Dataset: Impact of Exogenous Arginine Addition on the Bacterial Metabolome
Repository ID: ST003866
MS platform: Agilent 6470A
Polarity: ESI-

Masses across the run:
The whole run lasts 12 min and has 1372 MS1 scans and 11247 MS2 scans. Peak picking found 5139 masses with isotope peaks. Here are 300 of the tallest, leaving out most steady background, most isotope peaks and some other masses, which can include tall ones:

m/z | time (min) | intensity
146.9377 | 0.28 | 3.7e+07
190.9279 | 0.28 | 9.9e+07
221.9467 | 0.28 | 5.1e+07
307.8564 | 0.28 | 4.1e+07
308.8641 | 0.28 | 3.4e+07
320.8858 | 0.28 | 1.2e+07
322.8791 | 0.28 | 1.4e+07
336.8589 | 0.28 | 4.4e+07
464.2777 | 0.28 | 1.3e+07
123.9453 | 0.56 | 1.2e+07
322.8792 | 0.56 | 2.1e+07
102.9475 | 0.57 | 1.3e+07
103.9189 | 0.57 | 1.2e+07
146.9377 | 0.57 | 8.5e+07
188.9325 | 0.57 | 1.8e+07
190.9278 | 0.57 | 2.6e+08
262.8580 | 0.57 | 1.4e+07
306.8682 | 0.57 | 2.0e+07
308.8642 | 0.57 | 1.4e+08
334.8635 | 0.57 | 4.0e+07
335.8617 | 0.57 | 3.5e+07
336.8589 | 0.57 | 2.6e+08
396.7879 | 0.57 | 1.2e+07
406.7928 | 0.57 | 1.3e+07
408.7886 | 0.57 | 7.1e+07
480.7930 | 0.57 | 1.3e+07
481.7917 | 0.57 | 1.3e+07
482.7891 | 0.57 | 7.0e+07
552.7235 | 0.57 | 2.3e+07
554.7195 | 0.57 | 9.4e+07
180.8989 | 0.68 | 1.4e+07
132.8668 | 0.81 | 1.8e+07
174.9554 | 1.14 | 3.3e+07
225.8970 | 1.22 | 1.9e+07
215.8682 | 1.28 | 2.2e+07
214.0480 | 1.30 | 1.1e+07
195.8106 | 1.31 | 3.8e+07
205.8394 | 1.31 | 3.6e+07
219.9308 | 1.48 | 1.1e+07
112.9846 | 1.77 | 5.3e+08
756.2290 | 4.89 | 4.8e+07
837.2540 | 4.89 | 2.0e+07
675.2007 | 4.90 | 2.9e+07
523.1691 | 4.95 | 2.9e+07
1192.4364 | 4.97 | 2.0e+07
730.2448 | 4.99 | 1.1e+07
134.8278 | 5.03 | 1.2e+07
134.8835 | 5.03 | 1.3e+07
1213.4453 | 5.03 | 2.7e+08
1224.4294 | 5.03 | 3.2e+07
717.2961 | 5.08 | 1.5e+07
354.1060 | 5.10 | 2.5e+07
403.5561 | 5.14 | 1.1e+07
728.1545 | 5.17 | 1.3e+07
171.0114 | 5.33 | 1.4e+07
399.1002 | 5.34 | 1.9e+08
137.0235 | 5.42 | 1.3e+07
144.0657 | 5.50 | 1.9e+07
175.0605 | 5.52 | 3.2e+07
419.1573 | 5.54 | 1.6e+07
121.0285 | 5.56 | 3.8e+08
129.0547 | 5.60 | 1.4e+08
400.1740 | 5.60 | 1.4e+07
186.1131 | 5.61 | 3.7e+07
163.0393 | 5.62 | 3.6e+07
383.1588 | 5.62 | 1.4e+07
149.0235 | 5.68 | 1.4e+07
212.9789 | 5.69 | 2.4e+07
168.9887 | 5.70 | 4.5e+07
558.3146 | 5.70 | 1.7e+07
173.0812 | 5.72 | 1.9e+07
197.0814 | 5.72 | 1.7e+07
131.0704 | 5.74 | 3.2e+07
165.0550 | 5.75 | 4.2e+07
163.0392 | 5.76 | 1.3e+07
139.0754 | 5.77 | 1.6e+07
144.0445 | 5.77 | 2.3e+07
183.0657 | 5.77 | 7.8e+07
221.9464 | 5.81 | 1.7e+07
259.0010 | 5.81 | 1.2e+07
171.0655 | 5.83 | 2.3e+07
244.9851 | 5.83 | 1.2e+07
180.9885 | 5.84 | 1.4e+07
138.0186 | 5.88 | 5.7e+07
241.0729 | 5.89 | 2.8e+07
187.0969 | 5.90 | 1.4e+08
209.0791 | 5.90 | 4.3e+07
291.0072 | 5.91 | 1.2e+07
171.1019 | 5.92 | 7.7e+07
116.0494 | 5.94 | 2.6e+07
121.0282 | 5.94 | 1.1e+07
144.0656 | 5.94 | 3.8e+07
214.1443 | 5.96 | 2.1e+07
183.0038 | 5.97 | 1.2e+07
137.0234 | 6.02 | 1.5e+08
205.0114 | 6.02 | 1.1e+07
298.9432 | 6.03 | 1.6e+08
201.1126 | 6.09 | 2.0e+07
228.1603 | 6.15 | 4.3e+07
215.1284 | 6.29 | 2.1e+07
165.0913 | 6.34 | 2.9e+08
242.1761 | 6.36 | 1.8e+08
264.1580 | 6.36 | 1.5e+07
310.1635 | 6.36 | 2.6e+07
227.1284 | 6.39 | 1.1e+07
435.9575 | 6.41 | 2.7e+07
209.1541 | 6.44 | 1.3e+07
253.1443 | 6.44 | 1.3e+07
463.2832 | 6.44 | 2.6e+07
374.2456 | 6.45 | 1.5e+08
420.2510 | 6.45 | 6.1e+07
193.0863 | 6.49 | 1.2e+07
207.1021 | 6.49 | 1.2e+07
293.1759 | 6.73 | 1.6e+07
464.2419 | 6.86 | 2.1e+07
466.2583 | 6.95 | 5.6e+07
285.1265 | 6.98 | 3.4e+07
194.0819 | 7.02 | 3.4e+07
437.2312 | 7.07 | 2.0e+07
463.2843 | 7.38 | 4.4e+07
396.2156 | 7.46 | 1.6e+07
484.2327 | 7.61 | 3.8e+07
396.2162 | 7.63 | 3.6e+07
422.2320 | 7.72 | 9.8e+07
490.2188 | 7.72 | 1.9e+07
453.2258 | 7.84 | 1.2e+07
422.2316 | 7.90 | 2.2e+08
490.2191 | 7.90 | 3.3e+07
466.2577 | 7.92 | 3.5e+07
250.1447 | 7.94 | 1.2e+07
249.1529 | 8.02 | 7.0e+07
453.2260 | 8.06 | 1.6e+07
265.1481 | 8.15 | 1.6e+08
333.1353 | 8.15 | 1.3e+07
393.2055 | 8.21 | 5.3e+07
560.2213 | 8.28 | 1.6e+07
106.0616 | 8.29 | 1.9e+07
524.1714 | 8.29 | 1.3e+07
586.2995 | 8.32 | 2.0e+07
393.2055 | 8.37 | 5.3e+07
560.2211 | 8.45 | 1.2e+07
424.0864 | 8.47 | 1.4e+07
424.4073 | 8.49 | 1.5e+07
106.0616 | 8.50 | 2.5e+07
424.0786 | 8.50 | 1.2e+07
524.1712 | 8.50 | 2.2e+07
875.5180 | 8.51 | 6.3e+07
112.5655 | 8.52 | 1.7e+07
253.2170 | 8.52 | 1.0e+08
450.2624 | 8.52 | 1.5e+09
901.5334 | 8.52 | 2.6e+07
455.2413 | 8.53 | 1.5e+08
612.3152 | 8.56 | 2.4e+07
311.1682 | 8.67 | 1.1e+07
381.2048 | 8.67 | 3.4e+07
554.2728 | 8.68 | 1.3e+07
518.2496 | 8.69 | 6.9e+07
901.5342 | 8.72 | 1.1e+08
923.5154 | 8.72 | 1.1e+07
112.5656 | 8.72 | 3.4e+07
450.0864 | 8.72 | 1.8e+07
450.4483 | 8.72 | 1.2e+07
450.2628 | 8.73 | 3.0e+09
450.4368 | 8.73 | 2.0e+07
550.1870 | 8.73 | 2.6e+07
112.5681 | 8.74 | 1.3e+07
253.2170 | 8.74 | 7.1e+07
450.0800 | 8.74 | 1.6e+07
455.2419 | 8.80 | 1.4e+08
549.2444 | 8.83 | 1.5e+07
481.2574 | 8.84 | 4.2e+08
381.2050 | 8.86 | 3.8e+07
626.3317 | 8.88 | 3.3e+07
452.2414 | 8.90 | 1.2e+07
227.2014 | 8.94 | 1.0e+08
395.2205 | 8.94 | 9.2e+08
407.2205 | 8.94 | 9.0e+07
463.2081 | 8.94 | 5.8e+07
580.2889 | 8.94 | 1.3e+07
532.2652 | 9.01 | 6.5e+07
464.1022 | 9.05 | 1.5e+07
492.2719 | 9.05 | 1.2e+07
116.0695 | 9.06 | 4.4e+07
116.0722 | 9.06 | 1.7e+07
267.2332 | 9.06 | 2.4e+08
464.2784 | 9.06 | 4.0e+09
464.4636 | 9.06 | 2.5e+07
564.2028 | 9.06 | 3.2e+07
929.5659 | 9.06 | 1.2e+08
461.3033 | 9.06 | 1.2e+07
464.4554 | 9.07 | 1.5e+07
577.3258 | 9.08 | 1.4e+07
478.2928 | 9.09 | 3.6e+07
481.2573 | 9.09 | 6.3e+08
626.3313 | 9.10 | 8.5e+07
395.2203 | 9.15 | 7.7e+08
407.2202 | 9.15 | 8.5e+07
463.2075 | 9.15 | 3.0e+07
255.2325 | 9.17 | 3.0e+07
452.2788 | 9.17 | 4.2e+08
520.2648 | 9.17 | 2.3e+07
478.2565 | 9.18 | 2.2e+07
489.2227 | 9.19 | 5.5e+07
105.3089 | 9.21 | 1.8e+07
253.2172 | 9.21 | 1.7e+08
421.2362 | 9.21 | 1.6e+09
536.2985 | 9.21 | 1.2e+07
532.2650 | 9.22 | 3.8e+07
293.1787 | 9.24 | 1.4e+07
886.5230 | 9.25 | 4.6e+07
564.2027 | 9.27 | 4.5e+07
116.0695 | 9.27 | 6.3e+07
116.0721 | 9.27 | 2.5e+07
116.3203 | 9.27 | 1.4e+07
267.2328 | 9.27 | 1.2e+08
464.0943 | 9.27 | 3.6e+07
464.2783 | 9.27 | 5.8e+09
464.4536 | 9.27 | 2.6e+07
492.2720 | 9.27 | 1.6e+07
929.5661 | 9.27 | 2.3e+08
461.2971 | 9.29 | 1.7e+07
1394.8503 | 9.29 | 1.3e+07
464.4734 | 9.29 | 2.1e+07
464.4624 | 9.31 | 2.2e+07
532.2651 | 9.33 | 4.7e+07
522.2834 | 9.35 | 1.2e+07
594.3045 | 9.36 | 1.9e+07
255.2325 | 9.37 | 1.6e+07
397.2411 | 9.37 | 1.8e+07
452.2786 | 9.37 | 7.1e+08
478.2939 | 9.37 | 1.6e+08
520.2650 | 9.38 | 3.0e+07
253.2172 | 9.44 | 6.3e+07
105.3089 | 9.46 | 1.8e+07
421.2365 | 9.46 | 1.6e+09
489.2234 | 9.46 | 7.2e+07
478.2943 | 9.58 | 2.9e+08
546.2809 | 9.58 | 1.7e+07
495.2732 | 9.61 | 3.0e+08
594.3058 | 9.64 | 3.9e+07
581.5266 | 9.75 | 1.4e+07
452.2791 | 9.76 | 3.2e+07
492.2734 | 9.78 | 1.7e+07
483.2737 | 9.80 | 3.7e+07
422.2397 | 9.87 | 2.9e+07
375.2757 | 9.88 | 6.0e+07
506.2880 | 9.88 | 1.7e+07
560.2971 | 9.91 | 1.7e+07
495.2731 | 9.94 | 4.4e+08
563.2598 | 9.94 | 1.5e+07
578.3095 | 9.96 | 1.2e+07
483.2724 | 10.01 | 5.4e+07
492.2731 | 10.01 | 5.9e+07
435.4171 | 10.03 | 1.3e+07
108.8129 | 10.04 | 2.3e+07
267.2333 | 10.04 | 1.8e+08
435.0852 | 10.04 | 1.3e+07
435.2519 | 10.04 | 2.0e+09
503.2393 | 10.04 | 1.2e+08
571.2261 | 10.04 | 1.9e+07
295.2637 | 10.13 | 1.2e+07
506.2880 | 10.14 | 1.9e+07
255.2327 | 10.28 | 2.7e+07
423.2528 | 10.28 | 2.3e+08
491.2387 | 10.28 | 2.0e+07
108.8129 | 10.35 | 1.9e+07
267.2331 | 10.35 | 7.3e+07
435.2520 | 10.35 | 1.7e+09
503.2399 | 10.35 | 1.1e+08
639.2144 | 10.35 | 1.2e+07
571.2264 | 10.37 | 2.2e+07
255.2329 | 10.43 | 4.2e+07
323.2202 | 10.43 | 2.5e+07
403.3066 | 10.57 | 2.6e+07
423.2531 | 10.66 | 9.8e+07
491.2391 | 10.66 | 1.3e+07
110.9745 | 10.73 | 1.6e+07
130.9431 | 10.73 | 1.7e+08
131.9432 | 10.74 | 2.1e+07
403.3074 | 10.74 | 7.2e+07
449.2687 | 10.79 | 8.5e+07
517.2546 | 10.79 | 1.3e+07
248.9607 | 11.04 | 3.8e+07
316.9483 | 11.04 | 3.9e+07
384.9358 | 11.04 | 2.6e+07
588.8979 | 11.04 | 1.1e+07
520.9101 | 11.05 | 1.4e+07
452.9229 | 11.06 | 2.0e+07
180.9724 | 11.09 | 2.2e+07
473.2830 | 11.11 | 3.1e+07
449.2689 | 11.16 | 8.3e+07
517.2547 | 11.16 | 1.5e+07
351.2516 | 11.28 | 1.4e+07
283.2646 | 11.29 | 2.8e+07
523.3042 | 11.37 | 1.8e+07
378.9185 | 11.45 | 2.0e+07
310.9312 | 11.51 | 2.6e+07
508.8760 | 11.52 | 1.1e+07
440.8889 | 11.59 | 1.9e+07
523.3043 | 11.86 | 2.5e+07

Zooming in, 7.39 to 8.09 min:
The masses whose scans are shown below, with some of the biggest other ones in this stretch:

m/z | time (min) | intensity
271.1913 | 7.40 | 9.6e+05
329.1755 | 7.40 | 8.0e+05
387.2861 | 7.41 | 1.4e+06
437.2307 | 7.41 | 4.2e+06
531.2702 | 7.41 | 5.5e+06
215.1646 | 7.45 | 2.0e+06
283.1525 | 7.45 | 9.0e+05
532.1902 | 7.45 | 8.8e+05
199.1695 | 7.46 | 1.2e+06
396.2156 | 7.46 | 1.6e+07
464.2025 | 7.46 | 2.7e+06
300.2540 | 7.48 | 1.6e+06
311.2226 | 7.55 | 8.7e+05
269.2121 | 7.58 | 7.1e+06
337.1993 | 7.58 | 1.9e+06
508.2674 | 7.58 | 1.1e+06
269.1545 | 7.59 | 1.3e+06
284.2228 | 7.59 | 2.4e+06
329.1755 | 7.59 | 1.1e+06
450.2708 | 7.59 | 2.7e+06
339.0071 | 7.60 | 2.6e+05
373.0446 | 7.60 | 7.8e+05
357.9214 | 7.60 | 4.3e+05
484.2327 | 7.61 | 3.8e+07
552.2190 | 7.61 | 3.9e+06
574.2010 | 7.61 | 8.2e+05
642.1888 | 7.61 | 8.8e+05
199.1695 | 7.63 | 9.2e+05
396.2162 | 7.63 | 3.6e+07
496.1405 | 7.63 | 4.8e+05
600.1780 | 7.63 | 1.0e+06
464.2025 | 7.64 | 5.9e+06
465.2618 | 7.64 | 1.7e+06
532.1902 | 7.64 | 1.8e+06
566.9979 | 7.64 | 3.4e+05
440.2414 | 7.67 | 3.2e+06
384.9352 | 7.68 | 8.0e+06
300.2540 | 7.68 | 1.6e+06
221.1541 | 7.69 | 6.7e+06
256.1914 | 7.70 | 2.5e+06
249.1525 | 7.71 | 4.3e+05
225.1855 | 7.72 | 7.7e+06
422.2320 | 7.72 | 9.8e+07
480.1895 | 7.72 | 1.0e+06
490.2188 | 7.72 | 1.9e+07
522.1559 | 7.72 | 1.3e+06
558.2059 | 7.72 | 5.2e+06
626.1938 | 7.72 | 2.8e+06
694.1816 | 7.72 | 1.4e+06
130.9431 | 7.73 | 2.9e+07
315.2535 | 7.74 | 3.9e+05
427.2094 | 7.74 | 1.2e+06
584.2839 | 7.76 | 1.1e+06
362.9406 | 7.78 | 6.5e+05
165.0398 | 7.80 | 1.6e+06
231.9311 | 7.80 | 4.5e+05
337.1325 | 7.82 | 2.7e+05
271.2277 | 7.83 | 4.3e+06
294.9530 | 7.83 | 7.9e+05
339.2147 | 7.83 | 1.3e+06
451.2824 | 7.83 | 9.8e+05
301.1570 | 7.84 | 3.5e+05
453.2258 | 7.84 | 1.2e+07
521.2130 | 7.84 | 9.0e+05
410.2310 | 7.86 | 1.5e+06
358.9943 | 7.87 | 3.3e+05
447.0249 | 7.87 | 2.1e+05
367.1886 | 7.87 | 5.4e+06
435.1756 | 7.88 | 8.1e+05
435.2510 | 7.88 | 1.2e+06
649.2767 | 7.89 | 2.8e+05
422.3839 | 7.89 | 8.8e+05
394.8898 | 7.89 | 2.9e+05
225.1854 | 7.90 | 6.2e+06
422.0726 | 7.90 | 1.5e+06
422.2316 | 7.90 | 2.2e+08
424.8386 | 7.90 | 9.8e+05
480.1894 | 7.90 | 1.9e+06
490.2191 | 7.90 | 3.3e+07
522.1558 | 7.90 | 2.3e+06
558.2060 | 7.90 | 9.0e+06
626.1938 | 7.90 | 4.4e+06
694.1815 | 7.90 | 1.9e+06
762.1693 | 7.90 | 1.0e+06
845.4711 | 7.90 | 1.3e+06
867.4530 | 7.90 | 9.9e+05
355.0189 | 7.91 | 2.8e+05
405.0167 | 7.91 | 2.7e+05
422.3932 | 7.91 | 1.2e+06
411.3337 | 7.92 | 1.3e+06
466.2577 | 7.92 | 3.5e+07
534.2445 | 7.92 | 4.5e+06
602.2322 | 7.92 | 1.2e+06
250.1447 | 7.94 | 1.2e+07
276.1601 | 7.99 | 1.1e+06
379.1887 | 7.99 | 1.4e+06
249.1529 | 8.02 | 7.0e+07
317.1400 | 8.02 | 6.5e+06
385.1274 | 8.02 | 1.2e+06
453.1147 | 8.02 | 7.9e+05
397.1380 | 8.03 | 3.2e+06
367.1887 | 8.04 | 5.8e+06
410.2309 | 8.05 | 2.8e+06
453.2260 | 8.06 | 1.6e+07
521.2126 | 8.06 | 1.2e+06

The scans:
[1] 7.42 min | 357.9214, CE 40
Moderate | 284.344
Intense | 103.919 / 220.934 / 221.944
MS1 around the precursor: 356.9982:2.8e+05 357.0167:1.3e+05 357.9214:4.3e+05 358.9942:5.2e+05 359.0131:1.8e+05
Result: Likely inorganic or metal-containing ion.

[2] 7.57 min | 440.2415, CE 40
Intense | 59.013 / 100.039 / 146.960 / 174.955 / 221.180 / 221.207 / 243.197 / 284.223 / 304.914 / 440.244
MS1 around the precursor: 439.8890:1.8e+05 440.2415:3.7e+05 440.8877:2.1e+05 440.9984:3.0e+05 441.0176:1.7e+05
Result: Unknown. The spectrum may be mixed.

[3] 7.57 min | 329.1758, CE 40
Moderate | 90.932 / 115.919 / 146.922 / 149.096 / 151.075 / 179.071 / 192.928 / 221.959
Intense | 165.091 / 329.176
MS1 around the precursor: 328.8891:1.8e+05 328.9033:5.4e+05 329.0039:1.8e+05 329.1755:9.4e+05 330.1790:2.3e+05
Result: Ion C20H25O4-, likely [M-H]- of C20H26O4; structure open.
Peak formulas, by exact mass:
  329.176: C20H25O4- precursor
  179.071: C10H11O3- (loss of C10H14O)
  165.091: C10H13O2- (loss of C10H12O2)
  151.075: C9H11O2- (loss of C11H14O2)
  149.096: C10H13O- (loss of C10H12O3)

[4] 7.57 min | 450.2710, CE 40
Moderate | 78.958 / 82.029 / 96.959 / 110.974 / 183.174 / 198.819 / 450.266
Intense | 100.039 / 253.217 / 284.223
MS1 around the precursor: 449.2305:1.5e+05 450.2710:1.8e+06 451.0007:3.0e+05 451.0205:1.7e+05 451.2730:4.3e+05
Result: Not annotated.

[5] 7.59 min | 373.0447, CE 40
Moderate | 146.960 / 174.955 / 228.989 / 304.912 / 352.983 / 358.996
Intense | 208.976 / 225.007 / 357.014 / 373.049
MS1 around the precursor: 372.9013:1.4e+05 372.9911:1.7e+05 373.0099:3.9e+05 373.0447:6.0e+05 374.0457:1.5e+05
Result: Tentative formulas, best first: C12H13N4O8S-, score 0.12. The spectrum may be mixed.

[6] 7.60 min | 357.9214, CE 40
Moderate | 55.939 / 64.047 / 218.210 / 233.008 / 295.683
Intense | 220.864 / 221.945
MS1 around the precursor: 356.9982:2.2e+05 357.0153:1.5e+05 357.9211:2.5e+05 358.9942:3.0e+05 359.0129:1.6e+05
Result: Likely inorganic or metal-containing ion.

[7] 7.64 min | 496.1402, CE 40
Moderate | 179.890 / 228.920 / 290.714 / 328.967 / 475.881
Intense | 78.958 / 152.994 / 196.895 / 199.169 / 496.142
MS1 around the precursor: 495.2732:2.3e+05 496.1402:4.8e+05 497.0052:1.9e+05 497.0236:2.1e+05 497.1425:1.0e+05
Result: Tentative formulas, best first: C22H27NO10P-, score 0.15.

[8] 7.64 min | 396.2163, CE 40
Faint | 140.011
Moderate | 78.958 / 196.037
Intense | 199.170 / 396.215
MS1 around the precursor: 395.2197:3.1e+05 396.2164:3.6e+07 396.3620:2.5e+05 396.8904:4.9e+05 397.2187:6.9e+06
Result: Lipid: LPE 12:0 (C17H36NO7P, [M-H]-).
Peak formulas, by exact mass:
  396.215: C17H35NO7P- precursor
  199.170: C12H23O2- (loss of C5H12NO5P)
  196.037: C5H11NO5P-
  140.011: C2H7NO4P-
  78.958: O3P-

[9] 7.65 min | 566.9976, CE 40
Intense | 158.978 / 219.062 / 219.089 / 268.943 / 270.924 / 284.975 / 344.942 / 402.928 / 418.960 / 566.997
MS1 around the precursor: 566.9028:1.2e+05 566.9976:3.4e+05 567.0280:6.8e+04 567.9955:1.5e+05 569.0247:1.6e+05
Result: Likely inorganic or metal-containing ion.

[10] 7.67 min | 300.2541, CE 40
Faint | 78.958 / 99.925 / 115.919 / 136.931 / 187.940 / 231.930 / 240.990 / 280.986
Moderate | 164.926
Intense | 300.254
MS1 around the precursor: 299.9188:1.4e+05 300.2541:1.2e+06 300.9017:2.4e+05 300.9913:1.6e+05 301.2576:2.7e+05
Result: Ion formula probably C17H34NO3-. This scan alone may not settle the call.

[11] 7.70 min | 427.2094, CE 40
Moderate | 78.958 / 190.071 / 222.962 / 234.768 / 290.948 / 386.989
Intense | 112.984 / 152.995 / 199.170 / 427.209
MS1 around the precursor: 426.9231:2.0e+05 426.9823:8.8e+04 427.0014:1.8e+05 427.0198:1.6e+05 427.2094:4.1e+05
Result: Composition C18H36O9P-; not identified further.
Peak formulas, by exact mass:
  427.209: C18H36O9P- precursor
  199.170: C12H23O2-
  152.995: C3H6O5P-
  78.958: O3P-

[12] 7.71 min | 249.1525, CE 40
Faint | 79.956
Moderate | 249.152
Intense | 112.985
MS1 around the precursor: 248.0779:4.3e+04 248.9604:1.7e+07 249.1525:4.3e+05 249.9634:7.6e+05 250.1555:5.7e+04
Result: Composition C12H25O3S-; not identified further. Much of the strong signal is not assigned to this ion. The spectrum may be mixed.

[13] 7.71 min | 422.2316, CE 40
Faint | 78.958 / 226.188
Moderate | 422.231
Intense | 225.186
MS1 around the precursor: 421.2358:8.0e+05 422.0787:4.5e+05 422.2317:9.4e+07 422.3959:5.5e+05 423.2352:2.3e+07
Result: lysophosphatidylethanolamine; LPE 14:1; C19H38NO7P; [M-H]-.
Peak formulas, by exact mass:
  422.231: C19H37NO7P- precursor
  225.186: C14H25O2- (loss of C5H12NO5P)

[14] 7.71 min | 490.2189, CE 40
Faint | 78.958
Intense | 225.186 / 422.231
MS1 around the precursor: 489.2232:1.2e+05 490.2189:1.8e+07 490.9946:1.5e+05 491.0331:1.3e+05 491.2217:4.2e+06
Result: Elutes with scan 13, and together they fit one molecule, C19H38NO7P, as [M-H]- there and [M-H+HCOONa]- here. Tentatively the lipid LPE 14:1 (C19H38NO7P, [M-H+HCOONa]-). This ion alone may not settle the call.
Peak formulas, by exact mass:
  422.231: C19H37NO7P- (loss of CHNaO2)
  225.186: C14H25O2-
  78.958: O3P-

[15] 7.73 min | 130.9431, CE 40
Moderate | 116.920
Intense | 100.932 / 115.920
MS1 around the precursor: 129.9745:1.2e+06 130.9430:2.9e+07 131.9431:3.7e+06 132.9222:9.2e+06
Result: Likely inorganic or metal-containing ion.

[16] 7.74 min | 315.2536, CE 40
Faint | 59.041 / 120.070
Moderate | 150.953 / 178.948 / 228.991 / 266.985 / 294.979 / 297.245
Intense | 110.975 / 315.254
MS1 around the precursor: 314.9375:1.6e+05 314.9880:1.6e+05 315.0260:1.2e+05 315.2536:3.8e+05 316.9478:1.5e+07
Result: Ion formula probably C18H35O4-. The spectrum may be mixed.

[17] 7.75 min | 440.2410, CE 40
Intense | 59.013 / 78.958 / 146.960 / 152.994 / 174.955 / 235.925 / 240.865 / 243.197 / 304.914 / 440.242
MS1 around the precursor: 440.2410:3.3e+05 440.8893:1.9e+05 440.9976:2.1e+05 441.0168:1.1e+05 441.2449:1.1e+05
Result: Ion formula probably C19H39NO8P-. This ion alone may not settle the call. The spectrum may be mixed.

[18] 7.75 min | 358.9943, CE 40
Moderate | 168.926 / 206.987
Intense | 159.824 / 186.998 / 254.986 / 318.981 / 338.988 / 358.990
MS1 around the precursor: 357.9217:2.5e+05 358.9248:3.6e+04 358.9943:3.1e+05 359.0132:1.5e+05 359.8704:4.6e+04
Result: Likely inorganic or metal-containing ion. This scan alone may not settle the call.

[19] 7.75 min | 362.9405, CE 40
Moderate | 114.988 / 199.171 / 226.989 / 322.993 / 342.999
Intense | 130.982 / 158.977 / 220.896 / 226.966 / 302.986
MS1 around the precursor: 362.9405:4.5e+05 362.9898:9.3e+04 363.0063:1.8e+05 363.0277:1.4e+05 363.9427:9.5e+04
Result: Likely inorganic or metal-containing ion. The spectrum may be mixed.

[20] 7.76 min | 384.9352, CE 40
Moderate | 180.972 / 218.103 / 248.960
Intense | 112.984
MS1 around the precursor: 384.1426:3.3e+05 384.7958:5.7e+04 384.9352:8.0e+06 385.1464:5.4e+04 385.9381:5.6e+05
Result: Reads as salt cluster ion (C6O6F9Na2-).

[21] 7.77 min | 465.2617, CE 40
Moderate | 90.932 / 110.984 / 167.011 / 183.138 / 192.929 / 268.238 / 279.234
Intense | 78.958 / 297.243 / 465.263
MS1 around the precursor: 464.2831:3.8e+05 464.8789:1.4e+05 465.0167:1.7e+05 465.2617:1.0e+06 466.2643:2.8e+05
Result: Tentative formulas, best first: C22H42O8P-, score 0.81. If right, neutral C22H43O8P, [M-H]-. Under C22H42O8P-: peaks explained: 297.243 C18H33O3-, 183.138 C11H19O2-, 167.011 C4H8O5P-, 110.984 CH4O4P-, 78.958 O3P-.

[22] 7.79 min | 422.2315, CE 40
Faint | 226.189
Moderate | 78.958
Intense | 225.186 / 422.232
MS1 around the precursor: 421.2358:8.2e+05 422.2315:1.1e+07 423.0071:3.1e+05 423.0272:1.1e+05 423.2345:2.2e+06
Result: Level 3: LPE 14:1 | C19H38NO7P | [M-H]-.
Peak formulas, by exact mass:
  422.232: C19H37NO7P- precursor
  225.186: C14H25O2- (loss of C5H12NO5P)
  78.958: O3P-

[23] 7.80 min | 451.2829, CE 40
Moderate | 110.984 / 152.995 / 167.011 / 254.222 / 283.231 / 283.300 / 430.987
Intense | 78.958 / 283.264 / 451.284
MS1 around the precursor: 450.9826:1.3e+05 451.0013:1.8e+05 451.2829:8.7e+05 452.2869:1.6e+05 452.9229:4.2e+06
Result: Tentatively CCCCCCCCCCCCCCCCCC(=O)OCC(O)COP(=O)(O)OC or a related isomer (C22H45O7P, [M-H]-). Likely class: Glycerophospholipids.
Peak formulas, by exact mass:
  451.284: C22H44O7P- precursor
  283.300: C19H39O- (loss of C3H5O6P)
  283.264: C18H35O2- (loss of C4H9O5P)
  167.011: C4H8O5P-
  152.995: C3H6O5P-
  110.984: CH4O4P-
  78.958: O3P-

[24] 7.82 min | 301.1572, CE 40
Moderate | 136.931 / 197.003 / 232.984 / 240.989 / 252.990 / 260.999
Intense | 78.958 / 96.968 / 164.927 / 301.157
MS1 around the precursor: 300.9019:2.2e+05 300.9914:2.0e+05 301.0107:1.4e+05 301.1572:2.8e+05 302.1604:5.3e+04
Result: Ion C15H26O4P-, likely [M-H]- of C15H27O4P; structure open.
Structure candidates for C15H27O4P [M-H]-, most likely first:
  farnesyl monophosphate, CC(C)=CCCC(C)=CCCC(C)=CCOP(=O)(O)O 0.08
  CC1=C(COP(=O)(O)O)C2(C)CCCC(C)(C)C2CC1 0.03
  none of these 0.89
Peak formulas, by exact mass:
  301.157: C15H26O4P- precursor
  96.968: H2O4P-
  78.958: O3P-

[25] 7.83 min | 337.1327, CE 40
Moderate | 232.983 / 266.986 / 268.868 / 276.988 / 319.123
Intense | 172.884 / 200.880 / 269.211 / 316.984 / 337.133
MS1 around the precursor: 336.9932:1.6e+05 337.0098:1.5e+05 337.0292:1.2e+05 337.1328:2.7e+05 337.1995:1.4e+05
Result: Appears at about the same time as scan 24, and the two masses fit one molecule, C15H27O4P, as [M-H]- there and [M+Cl]- here. The ion is then C15H27ClO4P-.

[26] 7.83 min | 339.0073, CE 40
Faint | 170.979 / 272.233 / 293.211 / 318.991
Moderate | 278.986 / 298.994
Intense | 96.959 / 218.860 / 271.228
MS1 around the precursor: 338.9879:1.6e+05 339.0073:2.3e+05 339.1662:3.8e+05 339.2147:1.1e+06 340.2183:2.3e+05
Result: Likely inorganic or metal-containing ion. This scan alone may not settle the call. The spectrum may be mixed.

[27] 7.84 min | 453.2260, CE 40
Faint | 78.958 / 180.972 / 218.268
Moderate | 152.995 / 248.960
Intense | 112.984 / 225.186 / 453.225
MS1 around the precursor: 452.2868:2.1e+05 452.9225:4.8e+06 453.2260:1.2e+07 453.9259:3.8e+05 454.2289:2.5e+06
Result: [M-H]- of LPG 14:1, C20H39O9P (rule-based lipid annotation).
Peak formulas, by exact mass:
  453.225: C20H38O9P- precursor
  225.186: C14H25O2-
  152.995: C3H6O5P-
  78.958: O3P-

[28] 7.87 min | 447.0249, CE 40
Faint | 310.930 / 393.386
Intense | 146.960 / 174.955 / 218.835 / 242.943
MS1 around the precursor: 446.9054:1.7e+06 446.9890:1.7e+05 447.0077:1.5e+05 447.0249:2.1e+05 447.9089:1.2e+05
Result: Likely inorganic or metal-containing ion. The spectrum may be mixed.

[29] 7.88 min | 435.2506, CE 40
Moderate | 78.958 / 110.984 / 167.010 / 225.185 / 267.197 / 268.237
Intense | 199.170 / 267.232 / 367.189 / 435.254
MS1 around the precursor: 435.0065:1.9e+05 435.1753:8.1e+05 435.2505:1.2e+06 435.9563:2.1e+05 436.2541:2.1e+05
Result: Ion C21H40O7P-, likely [M-H]- of C21H41O7P; structure open. Likely class: Glycerophospholipids.
Structure candidates for C21H41O7P [M-H]-, most likely first:
  CCCCCCCC=CCCCCCCCC(=O)OCC(O)COP(=O)(O)OC (in silico) 0.14
  none of these 0.86
Peak formulas, by exact mass:
  435.254: C21H40O7P- precursor
  367.189: C16H32O7P- (loss of C5H8)
  267.232: C17H31O2- (loss of C4H9O5P)
  225.185: C14H25O2-
  199.170: C12H23O2-
  167.010: C4H8O5P-
  110.984: CH4O4P-
  78.958: O3P-

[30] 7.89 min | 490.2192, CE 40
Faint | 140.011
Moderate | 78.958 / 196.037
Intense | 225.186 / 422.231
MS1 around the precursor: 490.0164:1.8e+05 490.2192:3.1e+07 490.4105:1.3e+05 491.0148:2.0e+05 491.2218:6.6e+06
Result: Comes out with scan 22, and the two masses fit one molecule, C19H38NO7P, as [M-H]- there and [M-H+HCOONa]- here. Tentatively the lipid LPE 14:1 (C19H38NO7P, [M-H+HCOONa]-). This ion alone may not settle the call.
Peak formulas, by exact mass:
  225.186: C14H25O2-
  78.958: O3P-

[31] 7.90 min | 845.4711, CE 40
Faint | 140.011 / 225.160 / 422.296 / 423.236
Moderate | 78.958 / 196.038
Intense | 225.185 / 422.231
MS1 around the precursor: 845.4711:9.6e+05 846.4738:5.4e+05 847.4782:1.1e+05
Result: Comes out with scan 22, and the two masses fit one molecule, C19H38NO7P, as [M-H]- there and [2M-H]- here. The ion is then C38H75N2O14P2-.
Peak formulas, by exact mass:
  225.185: C14H25O2-
  196.038: C5H11NO5P-
  140.011: C2H7NO4P-
  78.958: O3P-

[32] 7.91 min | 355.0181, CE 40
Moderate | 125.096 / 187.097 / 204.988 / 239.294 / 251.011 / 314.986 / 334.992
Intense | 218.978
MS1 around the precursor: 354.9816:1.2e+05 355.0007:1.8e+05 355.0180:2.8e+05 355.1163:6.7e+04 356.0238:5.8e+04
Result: Tentative formulas, best first: C10H16N2O6PS2-, score 0.26. The spectrum may be mixed.

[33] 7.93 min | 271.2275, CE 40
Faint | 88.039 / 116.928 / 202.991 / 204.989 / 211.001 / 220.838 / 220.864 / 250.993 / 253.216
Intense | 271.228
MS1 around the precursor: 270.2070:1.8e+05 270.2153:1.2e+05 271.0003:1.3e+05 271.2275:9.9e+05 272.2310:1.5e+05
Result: Ion formula probably C16H31O3-.

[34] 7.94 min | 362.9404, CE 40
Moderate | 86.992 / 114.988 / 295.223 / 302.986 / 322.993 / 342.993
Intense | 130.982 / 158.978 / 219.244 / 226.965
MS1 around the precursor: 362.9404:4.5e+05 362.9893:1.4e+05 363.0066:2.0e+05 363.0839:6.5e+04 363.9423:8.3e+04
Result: Likely inorganic or metal-containing ion.

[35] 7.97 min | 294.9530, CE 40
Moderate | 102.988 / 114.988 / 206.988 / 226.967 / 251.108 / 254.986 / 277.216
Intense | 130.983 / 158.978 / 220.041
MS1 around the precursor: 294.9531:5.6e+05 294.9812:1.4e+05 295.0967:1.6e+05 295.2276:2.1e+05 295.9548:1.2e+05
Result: Likely inorganic or metal-containing ion. The spectrum may be mixed.

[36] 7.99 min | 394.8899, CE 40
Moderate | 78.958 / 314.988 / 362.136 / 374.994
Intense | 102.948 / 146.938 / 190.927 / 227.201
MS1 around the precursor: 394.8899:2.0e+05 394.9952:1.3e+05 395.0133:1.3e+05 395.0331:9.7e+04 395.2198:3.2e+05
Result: Likely inorganic or metal-containing ion. The spectrum may be mixed.

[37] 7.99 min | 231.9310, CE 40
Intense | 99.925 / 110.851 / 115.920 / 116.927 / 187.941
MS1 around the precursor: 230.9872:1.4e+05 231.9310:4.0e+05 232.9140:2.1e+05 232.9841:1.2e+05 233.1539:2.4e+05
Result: Likely inorganic or metal-containing ion.

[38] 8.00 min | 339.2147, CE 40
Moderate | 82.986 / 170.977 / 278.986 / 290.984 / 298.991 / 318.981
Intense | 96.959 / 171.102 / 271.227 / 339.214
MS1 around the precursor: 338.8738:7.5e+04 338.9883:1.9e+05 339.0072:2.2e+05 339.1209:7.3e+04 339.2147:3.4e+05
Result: Ion formula probably C17H32NaO5-. This ion alone may not settle the call. The spectrum may be mixed.
Peak formulas, by exact mass:
  339.214: C17H32NaO5- precursor
  271.227: C16H31O3- (loss of CHNaO2)
  171.102: C9H15O3- (loss of C8H17NaO2)

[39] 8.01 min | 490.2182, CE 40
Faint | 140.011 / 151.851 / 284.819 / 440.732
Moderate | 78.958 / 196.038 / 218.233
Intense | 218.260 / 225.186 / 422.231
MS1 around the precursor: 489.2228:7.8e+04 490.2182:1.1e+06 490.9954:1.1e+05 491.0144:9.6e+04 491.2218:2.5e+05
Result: This mass peaks at the same time as that of scan 22, and the two masses fit one molecule, C19H38NO7P, as [M-H]- there and [M-H+HCOONa]- here. Probably LPE 14:1, C19H38NO7P, as [M-H+HCOONa]-. This ion alone may not settle the call.
Peak formulas, by exact mass:
  225.186: C14H25O2-
  78.958: O3P-

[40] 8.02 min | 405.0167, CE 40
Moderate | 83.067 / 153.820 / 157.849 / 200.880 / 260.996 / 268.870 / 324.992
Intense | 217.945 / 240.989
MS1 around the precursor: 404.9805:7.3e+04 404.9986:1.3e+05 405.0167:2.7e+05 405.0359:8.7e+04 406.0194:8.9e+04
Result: Likely inorganic or metal-containing ion. The spectrum may be mixed.

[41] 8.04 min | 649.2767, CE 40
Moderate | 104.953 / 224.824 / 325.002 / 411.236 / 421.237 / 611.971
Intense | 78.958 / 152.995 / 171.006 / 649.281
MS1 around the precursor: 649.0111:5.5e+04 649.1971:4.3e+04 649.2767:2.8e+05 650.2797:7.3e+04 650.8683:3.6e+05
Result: Tentative formulas, best first: C27H47N4O10P2-, score 0.50.

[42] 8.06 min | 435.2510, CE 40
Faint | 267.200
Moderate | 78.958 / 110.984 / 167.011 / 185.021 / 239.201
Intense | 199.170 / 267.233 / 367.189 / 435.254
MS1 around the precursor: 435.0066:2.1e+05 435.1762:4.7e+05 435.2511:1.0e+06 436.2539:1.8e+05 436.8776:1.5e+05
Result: Composition C21H40O7P-; not identified further. The spectrum may be mixed.

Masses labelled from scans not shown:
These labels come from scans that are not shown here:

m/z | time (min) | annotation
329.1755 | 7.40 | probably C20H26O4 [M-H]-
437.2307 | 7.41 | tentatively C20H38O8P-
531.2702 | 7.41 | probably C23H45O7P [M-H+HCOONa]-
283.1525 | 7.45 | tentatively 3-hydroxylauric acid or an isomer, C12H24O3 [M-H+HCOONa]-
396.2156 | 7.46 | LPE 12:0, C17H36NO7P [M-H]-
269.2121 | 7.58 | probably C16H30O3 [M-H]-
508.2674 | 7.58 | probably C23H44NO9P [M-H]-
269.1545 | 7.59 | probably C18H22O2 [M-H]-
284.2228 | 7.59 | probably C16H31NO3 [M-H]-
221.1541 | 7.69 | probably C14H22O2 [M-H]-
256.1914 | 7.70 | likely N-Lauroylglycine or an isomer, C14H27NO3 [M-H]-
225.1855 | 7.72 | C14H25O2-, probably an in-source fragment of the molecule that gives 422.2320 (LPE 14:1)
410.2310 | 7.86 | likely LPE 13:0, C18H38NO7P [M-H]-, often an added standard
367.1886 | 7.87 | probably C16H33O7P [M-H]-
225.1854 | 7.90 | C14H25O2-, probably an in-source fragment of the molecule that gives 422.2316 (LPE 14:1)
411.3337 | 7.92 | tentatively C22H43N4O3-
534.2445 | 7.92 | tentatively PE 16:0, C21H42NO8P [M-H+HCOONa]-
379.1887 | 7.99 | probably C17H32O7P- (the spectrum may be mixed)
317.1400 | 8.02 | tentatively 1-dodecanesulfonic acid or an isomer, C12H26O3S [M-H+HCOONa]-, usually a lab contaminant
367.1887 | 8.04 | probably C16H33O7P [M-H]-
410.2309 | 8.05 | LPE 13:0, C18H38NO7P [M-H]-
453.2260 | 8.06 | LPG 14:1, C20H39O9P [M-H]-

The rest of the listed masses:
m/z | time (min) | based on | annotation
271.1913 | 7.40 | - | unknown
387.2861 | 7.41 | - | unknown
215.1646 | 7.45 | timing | probably [M-H]- of the molecule that gives 283.1525 (tentatively 3-hydroxylauric acid or an isomer)
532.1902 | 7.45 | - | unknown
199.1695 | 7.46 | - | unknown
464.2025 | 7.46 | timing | probably [M-H+HCOONa]- of the molecule that gives 396.2156 (LPE 12:0)
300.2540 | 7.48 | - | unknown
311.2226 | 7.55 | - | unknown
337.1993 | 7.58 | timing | probably [M-H+HCOONa]- of the molecule that gives 269.2121 (C16H30O3)
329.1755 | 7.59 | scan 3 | probably C20H26O4 [M-H]-
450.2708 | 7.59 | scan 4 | unknown
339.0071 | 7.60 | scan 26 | probably an inorganic or metal-containing ion
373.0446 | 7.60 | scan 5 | unknown
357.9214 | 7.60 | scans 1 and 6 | probably an inorganic or metal-containing ion
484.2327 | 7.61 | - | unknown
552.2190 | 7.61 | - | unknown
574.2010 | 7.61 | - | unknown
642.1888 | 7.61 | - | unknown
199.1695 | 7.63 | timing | probably an in-source fragment of the molecule that gives 396.2162 (LPE 12:0)
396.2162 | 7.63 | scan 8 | LPE 12:0, C17H36NO7P [M-H]-
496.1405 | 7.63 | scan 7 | unknown
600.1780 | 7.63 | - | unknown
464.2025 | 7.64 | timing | probably [M-H+HCOONa]- of the molecule that gives 396.2162 (LPE 12:0)
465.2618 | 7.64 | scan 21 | unknown
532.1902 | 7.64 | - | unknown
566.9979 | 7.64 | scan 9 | probably an inorganic or metal-containing ion
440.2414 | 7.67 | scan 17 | tentatively C19H39NO8P- (the spectrum may be mixed)
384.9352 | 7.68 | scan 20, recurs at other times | probably a salt cluster ion (perhaps background, or a peak's tail)
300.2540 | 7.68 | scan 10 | tentatively C17H34NO3-
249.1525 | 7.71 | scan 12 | probably C12H25O3S- (the spectrum may be mixed)
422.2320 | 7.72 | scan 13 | LPE 14:1, C19H38NO7P [M-H]-
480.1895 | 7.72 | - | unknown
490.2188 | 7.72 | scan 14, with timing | probably [M-H+HCOONa]- of the molecule that gives 422.2320 (LPE 14:1)
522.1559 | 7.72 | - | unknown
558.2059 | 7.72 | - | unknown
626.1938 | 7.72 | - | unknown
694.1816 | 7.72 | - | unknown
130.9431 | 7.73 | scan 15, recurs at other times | probably an inorganic or metal-containing ion (perhaps background, or a peak's tail)
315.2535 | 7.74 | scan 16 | tentatively C18H35O4- (the spectrum may be mixed)
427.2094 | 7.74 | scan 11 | C18H36O9P-
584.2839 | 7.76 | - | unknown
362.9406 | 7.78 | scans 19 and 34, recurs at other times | probably an inorganic or metal-containing ion (perhaps background, or a peak's tail)
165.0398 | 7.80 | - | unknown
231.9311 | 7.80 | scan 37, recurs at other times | probably an inorganic or metal-containing ion (perhaps background, or a peak's tail)
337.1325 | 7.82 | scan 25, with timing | probably [M+Cl]- of the molecule that gives 301.1570 (C15H27O4P)
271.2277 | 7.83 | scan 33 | tentatively C16H31O3-
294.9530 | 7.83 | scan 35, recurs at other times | probably an inorganic or metal-containing ion (perhaps background, or a peak's tail)
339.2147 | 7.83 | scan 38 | tentatively C17H32NaO5- (the spectrum may be mixed)
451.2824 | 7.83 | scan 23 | tentatively CCCCCCCCCCCCCCCCCC(=O)OCC(O)COP(=O)(O)OC or an isomer, C22H45O7P [M-H]-
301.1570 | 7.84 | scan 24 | probably C15H27O4P [M-H]-
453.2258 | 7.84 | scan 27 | LPG 14:1, C20H39O9P [M-H]-
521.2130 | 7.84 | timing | probably [M-H+HCOONa]- of the molecule that gives 453.2258 (LPG 14:1)
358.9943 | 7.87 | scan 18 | probably an inorganic or metal-containing ion
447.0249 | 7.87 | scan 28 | probably an inorganic or metal-containing ion
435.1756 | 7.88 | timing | probably [M-H+HCOONa]- of the molecule that gives 367.1886 (C16H33O7P)
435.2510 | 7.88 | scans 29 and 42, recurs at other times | probably C21H41O7P [M-H]- (perhaps background, or a peak's tail)
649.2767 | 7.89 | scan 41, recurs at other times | unknown (perhaps background, or a peak's tail)
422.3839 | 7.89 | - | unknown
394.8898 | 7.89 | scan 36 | probably an inorganic or metal-containing ion
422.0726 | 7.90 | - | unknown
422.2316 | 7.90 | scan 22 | LPE 14:1, C19H38NO7P [M-H]-
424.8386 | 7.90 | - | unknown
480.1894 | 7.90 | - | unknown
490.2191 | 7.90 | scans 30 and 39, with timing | probably [M-H+HCOONa]- of the molecule that gives 422.2316 (LPE 14:1)
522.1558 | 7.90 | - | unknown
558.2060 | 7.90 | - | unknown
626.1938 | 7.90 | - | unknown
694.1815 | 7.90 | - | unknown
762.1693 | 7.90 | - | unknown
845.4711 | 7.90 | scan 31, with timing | probably [2M-H]- of the molecule that gives 422.2316 (LPE 14:1)
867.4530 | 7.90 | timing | probably [2M+Na-2H]- of the molecule that gives 422.2316 (LPE 14:1)
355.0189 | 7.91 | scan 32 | unknown
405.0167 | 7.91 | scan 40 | probably an inorganic or metal-containing ion
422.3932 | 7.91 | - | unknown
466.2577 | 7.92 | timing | probably [M-H]- of the molecule that gives 534.2445 (tentatively PE 16:0)
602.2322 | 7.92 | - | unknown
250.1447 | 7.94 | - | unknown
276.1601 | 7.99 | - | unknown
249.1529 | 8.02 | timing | probably [M-H]- of the molecule that gives 317.1400 (tentatively 1-dodecanesulfonic acid or an isomer), usually a lab contaminant
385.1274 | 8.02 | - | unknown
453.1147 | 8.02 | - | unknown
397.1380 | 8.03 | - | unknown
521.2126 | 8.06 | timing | probably [M-H+HCOONa]- of the molecule that gives 453.2260 (LPG 14:1)

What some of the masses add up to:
- At 7.45 min, 2 masses probably come from one molecule, tentatively 3-hydroxylauric acid or an isomer (C12H24O3): 283.1525 [M-H+HCOONa]- and 215.1646 [M-H]-.
- At 7.46 min, 2 masses probably come from one molecule, LPE 12:0 (C17H36NO7P): 396.2156 [M-H]- and 464.2025 [M-H+HCOONa]-.
- At 7.58 min, 2 masses probably come from one molecule, C16H30O3: 269.2121 [M-H]- and 337.1993 [M-H+HCOONa]-.
- At 7.63 min, 3 masses probably come from one molecule, LPE 12:0 (C17H36NO7P): 396.2162 [M-H]-, 464.2025 [M-H+HCOONa]- and 199.1695 fragment.
- At 7.72 min, 3 masses probably come from one molecule, LPE 14:1 (C19H38NO7P): 422.2320 [M-H]-, 490.2188 [M-H+HCOONa]- and 225.1855 fragment.
- At 7.84 min, 2 masses probably come from one molecule, LPG 14:1 (C20H39O9P): 453.2258 [M-H]- and 521.2130 [M-H+HCOONa]-.
- At 7.84 min, 2 masses probably come from one molecule, C15H27O4P: 301.1570 [M-H]- and 337.1325 [M+Cl]-.
- At 7.87 min, 2 masses probably come from one molecule, C16H33O7P: 367.1886 [M-H]- and 435.1756 [M-H+HCOONa]-.
- At 7.90 min, 5 masses probably come from one molecule, LPE 14:1 (C19H38NO7P): 422.2316 [M-H]-, 490.2191 [M-H+HCOONa]-, 845.4711 [2M-H]-, 867.4530 [2M+Na-2H]- and 225.1854 fragment.
- At 7.92 min, 2 masses probably come from one molecule, tentatively PE 16:0 (C21H42NO8P): 534.2445 [M-H+HCOONa]- and 466.2577 [M-H]-.
- At 8.02 min, 2 masses probably come from one molecule, tentatively 1-dodecanesulfonic acid or an isomer (C12H26O3S), usually a lab contaminant: 317.1400 [M-H+HCOONa]- and 249.1529 [M-H]-.
- At 8.06 min, 2 masses probably come from one molecule, LPG 14:1 (C20H39O9P): 453.2260 [M-H]- and 521.2126 [M-H+HCOONa]-.